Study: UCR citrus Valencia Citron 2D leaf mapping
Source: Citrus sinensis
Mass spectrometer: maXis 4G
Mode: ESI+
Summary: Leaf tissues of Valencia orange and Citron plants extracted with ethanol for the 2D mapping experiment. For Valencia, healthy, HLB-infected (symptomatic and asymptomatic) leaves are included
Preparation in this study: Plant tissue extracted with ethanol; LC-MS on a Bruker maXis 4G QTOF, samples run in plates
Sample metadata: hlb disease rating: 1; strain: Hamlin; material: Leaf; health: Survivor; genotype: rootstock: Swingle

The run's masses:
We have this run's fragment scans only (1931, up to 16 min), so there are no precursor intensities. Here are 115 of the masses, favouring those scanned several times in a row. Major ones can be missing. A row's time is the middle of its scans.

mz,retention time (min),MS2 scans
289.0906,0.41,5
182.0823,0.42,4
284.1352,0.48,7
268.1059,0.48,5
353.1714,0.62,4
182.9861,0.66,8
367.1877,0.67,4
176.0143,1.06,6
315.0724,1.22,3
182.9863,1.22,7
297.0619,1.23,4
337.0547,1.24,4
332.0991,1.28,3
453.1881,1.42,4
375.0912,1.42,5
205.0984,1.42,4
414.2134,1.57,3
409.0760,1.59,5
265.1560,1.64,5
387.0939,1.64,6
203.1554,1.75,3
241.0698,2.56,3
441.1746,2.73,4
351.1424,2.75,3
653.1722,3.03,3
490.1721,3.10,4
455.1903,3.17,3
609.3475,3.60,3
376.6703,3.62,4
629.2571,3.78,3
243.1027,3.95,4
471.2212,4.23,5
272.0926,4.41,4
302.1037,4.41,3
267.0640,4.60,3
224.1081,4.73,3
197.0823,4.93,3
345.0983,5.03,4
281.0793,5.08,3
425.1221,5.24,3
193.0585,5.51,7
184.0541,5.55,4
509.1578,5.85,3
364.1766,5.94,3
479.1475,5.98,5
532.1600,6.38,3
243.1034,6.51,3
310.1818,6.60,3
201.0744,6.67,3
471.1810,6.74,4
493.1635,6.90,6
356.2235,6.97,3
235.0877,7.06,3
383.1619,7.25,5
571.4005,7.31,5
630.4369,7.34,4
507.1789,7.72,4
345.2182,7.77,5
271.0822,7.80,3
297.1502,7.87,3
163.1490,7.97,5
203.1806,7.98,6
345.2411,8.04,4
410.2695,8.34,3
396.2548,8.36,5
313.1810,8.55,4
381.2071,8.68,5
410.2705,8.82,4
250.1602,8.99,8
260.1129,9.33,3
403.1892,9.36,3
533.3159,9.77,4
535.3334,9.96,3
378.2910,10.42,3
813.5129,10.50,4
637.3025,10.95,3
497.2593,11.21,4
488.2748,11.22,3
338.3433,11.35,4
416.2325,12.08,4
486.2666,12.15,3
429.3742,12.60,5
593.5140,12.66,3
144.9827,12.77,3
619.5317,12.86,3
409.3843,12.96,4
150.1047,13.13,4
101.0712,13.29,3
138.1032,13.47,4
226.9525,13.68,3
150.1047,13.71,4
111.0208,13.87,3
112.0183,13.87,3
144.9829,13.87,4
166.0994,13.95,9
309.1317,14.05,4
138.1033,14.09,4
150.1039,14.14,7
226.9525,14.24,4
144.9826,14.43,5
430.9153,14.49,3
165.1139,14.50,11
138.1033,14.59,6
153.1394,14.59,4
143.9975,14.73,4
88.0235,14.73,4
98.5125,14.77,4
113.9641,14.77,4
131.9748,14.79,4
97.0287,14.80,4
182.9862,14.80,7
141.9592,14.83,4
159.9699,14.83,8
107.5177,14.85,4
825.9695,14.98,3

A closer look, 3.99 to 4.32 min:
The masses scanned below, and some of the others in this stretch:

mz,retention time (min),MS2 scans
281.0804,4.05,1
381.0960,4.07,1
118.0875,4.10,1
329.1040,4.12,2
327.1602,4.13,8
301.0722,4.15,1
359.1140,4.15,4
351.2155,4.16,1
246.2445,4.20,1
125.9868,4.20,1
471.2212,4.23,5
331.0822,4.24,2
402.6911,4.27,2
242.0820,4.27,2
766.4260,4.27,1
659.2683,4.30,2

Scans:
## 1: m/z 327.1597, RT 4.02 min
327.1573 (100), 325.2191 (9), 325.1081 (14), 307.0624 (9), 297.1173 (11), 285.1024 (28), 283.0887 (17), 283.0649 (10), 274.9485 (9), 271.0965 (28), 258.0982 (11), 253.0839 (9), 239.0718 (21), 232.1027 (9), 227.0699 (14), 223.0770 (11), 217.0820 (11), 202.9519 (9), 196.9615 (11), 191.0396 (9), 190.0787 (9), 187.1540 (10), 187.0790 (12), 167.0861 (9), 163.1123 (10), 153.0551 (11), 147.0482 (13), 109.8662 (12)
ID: Ion formula probably C20H23O4+.

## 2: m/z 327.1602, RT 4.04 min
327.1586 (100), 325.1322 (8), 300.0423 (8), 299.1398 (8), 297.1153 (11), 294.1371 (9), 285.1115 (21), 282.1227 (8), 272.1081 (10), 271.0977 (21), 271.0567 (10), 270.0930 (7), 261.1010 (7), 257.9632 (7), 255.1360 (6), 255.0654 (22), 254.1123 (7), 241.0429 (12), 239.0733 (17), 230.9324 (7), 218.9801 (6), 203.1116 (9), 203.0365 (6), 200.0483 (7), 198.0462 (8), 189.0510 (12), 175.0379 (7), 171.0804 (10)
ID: Ion formula probably C20H23O4+.

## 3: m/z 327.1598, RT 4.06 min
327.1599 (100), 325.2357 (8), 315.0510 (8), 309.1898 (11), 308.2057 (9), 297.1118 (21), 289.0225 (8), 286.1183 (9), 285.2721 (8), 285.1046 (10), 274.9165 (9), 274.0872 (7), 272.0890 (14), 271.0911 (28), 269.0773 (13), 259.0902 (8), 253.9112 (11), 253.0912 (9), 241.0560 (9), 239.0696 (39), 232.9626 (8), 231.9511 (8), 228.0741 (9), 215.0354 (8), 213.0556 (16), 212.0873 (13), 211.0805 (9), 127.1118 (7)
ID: Ion formula probably C20H23O4+.

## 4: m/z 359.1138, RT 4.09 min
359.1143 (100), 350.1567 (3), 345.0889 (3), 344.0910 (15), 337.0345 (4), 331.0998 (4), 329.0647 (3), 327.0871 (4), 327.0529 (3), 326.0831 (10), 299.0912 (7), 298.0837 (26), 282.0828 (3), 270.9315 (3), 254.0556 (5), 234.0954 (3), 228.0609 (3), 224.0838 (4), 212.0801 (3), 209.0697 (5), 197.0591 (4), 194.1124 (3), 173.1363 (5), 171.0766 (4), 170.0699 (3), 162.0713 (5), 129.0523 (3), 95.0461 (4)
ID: C19H19O7+; most likely C19H18O7 as [M+H]+. No structure assigned.

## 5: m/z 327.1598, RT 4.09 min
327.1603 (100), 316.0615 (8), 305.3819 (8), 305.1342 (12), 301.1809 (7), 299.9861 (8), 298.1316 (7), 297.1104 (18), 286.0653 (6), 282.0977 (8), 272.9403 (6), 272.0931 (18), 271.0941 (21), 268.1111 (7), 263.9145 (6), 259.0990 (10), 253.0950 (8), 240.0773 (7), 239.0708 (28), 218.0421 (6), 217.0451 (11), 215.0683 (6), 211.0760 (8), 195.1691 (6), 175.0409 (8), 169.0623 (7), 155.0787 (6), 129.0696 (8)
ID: Ion formula probably C20H23O4+.

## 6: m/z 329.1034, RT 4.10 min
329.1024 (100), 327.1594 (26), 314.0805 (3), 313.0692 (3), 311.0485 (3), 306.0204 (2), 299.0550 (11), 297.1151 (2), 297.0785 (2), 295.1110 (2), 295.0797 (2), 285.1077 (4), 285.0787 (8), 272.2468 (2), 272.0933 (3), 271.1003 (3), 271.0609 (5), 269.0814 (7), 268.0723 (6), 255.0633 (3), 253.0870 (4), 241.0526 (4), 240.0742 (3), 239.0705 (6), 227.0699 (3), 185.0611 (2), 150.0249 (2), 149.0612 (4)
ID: Ion formula probably C18H17O6+. Confidence 0.68.
Ranked candidates for C18H16O6 [M+H]+: 4'-Hydroxy-5,6,7-trimethoxyflavone, COc1cc2oc(-c3ccc(O)cc3)cc(=O)c2c(OC)c1OC (0.07); 3'-Hydroxy-5,7,4'-trimethoxy-4-phenylcoumarin, COc1cc(OC)c2c(-c3ccc(OC)c(O)c3)cc(=O)oc2c1 (0.04); 3-hydroxy-1,6,7-trimethoxy-2-methylanthracene-9,10-dione, COc1cc2c(cc1OC)C(=O)c1c(cc(O)c(C)c1OC)C2=O (0.04); something else (0.85)
Assigned peaks: 329.1024 C18H17O6+ precursor; 313.0692 C17H13O6+ loss of CH4; 299.0550 C16H11O6+ loss of C2H6; 297.0785 C17H13O5+ loss of CH4O; 285.0787 C16H13O5+ loss of C2H4O; 271.0609 C15H11O5+ loss of C3H6O; 269.0814 C16H13O4+ loss of C2H4O2; 253.0870 C16H13O3+ loss of C2H4O3; 241.0526 C14H9O4+ loss of C4H8O2; 239.0705 C15H11O3+ loss of C3H6O3; 227.0699 C14H11O3+; 185.0611 C12H9O2+; 149.0612 C9H9O2+

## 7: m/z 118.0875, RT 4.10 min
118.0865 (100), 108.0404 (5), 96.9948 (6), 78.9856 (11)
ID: The ion is C5H12NO2+. A better scan would help confirm this.

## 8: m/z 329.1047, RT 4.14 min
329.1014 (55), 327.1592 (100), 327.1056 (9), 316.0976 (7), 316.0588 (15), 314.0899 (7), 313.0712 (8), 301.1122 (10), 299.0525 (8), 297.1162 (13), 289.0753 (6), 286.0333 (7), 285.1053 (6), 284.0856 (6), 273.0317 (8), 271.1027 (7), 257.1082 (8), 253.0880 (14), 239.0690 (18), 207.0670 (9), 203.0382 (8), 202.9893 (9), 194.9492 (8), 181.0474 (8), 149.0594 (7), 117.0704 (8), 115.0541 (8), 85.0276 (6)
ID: The ion is C18H17O6+. A better scan would help confirm this. Some main peaks are unassigned, so the spectrum may be mixed.

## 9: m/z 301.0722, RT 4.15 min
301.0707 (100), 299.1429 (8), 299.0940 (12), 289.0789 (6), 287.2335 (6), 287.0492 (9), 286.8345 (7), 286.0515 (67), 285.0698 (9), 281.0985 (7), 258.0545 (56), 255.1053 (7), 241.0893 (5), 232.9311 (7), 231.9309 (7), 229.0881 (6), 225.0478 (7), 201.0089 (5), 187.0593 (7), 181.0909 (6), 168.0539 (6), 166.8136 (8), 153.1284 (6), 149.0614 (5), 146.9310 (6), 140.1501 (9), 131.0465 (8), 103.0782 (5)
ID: Ion formula probably C16H13O6+.

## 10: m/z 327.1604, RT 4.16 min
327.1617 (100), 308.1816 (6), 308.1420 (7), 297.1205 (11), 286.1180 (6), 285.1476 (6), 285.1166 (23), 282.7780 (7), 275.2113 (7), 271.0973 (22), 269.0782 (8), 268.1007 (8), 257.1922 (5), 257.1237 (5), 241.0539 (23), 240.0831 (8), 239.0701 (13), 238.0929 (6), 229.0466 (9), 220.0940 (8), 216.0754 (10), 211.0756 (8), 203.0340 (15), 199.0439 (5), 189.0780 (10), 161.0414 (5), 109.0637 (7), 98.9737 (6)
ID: The ion is C20H23O4+. A better scan would help confirm this.

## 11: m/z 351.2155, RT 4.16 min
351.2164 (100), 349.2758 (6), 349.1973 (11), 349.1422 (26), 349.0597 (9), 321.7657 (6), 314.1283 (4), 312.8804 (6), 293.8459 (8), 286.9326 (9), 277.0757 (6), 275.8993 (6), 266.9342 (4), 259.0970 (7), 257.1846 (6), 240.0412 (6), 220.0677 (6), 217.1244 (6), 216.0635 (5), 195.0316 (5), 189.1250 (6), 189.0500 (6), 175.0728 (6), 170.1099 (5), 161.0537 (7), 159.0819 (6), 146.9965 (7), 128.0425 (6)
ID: Ion formula probably C18H32NaO5+. Another ion of the same compound would help confirm this.

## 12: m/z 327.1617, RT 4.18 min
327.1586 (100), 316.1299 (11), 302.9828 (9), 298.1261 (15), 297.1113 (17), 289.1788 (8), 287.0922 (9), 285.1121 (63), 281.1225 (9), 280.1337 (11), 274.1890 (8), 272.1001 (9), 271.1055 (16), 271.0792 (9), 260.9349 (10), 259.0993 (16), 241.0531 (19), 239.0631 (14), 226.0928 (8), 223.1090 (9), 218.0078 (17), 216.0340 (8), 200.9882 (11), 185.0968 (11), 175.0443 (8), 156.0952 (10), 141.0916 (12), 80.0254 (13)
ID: The ion is C20H23O4+. A better scan would help confirm this.

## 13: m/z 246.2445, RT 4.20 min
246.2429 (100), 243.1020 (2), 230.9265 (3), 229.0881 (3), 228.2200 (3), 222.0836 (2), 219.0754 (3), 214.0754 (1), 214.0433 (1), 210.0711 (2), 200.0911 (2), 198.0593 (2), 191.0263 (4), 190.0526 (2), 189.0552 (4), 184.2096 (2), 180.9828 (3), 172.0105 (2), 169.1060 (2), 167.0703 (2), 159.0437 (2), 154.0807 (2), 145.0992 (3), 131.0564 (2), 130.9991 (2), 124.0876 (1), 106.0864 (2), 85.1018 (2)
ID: Ion formula probably C14H32NO2+. A better scan would help confirm this.

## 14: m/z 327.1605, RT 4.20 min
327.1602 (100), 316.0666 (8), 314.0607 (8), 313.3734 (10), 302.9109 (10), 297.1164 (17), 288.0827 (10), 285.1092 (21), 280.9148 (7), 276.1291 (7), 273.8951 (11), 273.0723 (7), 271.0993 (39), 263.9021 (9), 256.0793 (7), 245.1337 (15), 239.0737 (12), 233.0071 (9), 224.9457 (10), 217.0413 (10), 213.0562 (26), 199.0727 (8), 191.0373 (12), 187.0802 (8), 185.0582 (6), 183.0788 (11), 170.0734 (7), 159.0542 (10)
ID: The ion is C20H23O4+. A better scan would help confirm this.

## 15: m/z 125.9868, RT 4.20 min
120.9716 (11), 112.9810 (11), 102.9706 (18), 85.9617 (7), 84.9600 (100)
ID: Likely calcium adduct ion: CaC3H4NO2+. A better scan would help confirm this. Confidence 0.86.

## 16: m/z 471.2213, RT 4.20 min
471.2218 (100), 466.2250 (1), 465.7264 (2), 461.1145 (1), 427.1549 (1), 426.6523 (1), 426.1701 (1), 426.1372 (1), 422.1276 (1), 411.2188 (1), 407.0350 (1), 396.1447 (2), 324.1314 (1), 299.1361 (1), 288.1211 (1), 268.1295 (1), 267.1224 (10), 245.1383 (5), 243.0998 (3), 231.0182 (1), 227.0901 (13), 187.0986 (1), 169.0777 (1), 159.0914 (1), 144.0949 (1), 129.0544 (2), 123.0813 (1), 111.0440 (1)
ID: Ion formula probably C21H36NaO10+. A better scan would help confirm this. Confidence 0.84.
Assigned peaks: 471.2218 C21H36NaO10+ precursor; 299.1361 C11H23O9+; 227.0901 C9H16NaO5+; 187.0986 C9H15O4+; 129.0544 C6H9O3+; 123.0813 C8H11O+; 111.0440 C6H7O2+

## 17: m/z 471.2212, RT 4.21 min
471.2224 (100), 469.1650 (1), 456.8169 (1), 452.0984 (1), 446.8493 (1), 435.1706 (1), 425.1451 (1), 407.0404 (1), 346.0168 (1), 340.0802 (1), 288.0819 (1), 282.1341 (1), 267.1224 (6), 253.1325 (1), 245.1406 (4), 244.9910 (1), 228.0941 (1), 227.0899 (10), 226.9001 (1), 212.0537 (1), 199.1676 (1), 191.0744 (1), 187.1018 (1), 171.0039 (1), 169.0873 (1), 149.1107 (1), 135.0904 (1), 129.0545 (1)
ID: Ion formula probably C21H36NaO10+. Confidence 0.68.
Ranked candidates for C21H36O10 [M+Na]+: CC(O)COC(=O)CCCCC(=O)OCC(C)OC(=O)CCCCC(=O)OCC(C)O (in silico) (0.08); CC(COC(=O)CCCCC(=O)OCCCO)OC(=O)CCCCC(=O)OCCCO (in silico) (0.04); something else (0.88)
Assigned peaks: 471.2224 C21H36NaO10+ precursor; 245.1406 C12H21O5+; 244.9910 C6H6NaO9+; 227.0899 C9H16NaO5+; 169.0873 C9H13O3+; 129.0545 C6H9O3+

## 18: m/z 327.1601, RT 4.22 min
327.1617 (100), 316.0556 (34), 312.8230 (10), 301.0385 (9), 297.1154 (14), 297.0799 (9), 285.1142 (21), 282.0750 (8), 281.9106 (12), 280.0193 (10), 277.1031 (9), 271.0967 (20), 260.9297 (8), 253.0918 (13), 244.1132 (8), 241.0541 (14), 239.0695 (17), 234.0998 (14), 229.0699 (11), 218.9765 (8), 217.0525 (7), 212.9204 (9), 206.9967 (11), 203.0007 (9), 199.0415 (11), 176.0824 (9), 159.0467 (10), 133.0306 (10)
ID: Ion formula probably C20H23O4+.

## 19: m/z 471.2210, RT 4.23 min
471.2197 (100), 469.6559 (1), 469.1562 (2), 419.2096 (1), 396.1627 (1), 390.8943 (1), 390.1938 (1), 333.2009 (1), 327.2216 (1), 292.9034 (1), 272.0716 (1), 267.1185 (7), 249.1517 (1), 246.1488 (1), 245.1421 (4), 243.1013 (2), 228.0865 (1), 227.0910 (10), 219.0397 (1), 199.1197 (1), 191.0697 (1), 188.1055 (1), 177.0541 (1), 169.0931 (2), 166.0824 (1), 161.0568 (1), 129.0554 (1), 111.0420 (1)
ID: C21H36NaO10+; most likely C21H36O10 as [M+Na]+. No structure assigned. A better scan would help confirm this. Confidence 0.92.
Assigned peaks: 471.2197 C21H36NaO10+ precursor; 249.1517 C15H21O3+; 161.0568 C8H10NaO2+; 129.0554 C6H9O3+; 111.0420 C4H8NaO2+

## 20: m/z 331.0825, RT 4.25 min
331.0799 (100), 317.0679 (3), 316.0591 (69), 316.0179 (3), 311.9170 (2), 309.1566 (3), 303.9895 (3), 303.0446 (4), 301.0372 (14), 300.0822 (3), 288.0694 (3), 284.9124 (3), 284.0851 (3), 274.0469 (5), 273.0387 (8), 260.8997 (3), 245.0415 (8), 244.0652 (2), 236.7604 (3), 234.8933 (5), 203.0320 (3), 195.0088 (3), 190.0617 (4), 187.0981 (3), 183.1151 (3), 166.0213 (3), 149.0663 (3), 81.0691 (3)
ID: Ion formula probably C17H15O7+. Confidence 0.86. Likely class: Flavonoids.
Assigned peaks: 331.0799 C17H15O7+ precursor; 317.0679 C16H13O7+ loss of CH2; 301.0372 C15H9O7+ loss of C2H6; 273.0387 C14H9O6+ loss of C3H6O; 81.0691 C6H9+

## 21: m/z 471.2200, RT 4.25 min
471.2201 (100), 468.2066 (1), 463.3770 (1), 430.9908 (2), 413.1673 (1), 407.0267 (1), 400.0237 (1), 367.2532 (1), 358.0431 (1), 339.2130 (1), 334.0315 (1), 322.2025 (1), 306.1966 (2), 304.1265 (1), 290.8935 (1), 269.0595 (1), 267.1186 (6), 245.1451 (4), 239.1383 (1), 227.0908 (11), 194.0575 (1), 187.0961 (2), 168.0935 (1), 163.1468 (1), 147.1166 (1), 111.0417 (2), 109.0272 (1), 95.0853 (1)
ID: The ion is C21H36NaO10+. A better scan would help confirm this.

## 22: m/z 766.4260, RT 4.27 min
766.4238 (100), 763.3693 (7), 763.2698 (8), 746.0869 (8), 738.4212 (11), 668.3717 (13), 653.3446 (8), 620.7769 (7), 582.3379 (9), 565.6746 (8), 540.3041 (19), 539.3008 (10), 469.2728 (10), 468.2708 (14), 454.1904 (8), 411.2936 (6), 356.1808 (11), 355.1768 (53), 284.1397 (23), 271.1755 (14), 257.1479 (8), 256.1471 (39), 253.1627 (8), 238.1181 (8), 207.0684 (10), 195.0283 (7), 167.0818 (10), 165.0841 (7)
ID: C38H56N9O8+; most likely C38H55N9O8 as [M+H]+. No structure assigned. Confidence 0.89. Likely class: Carboxylic acids and derivatives. A better scan would help confirm this.
Assigned peaks: 766.4238 C38H56N9O8+ precursor; 454.1904 C25H28NO7+; 253.1627 C7H21N6O4+; 207.0684 C12H7N4+; 167.0818 C8H11N2O2+

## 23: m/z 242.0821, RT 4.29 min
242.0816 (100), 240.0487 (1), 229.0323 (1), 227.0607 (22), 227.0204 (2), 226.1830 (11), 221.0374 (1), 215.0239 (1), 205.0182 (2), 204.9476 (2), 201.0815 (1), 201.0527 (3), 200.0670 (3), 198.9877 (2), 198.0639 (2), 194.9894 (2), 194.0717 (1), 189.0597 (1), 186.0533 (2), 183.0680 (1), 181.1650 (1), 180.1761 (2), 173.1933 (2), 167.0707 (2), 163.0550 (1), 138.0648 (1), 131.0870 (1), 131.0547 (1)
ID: The ion is C14H12NO3+. A better scan would help confirm this. Confidence 0.94.
Assigned peaks: 242.0816 C14H12NO3+ precursor; 163.0550 C13H7+ loss of CH5NO3

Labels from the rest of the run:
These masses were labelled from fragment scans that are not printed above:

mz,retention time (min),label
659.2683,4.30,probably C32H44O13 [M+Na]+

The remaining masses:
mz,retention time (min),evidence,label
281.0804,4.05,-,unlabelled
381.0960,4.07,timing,probably [M+Na]+ of the molecule that gives 359.1140 (C19H18O7)
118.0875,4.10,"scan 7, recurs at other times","probably C5H12NO2+ (perhaps background, or a peak's tail)"
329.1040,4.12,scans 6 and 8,tentatively C18H17O6+
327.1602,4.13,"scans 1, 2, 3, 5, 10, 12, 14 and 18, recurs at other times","tentatively C20H23O4+ (perhaps background, or a peak's tail)"
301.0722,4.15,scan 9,tentatively C16H13O6+
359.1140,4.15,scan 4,probably C19H18O7 [M+H]+
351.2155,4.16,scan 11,tentatively C18H32NaO5+
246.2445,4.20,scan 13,tentatively C14H32NO2+
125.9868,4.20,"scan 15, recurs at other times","probably a calcium adduct ion (perhaps background, or a peak's tail)"
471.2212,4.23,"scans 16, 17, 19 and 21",probably C21H36O10 [M+Na]+
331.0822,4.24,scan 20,tentatively C17H15O7+
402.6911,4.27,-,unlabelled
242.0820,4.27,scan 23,probably C14H12NO3+
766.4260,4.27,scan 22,probably C38H55N9O8 [M+H]+

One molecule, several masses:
- At 4.15 min, 2 masses probably come from one molecule, C19H18O7: 359.1140 [M+H]+ and 381.0960 [M+Na]+.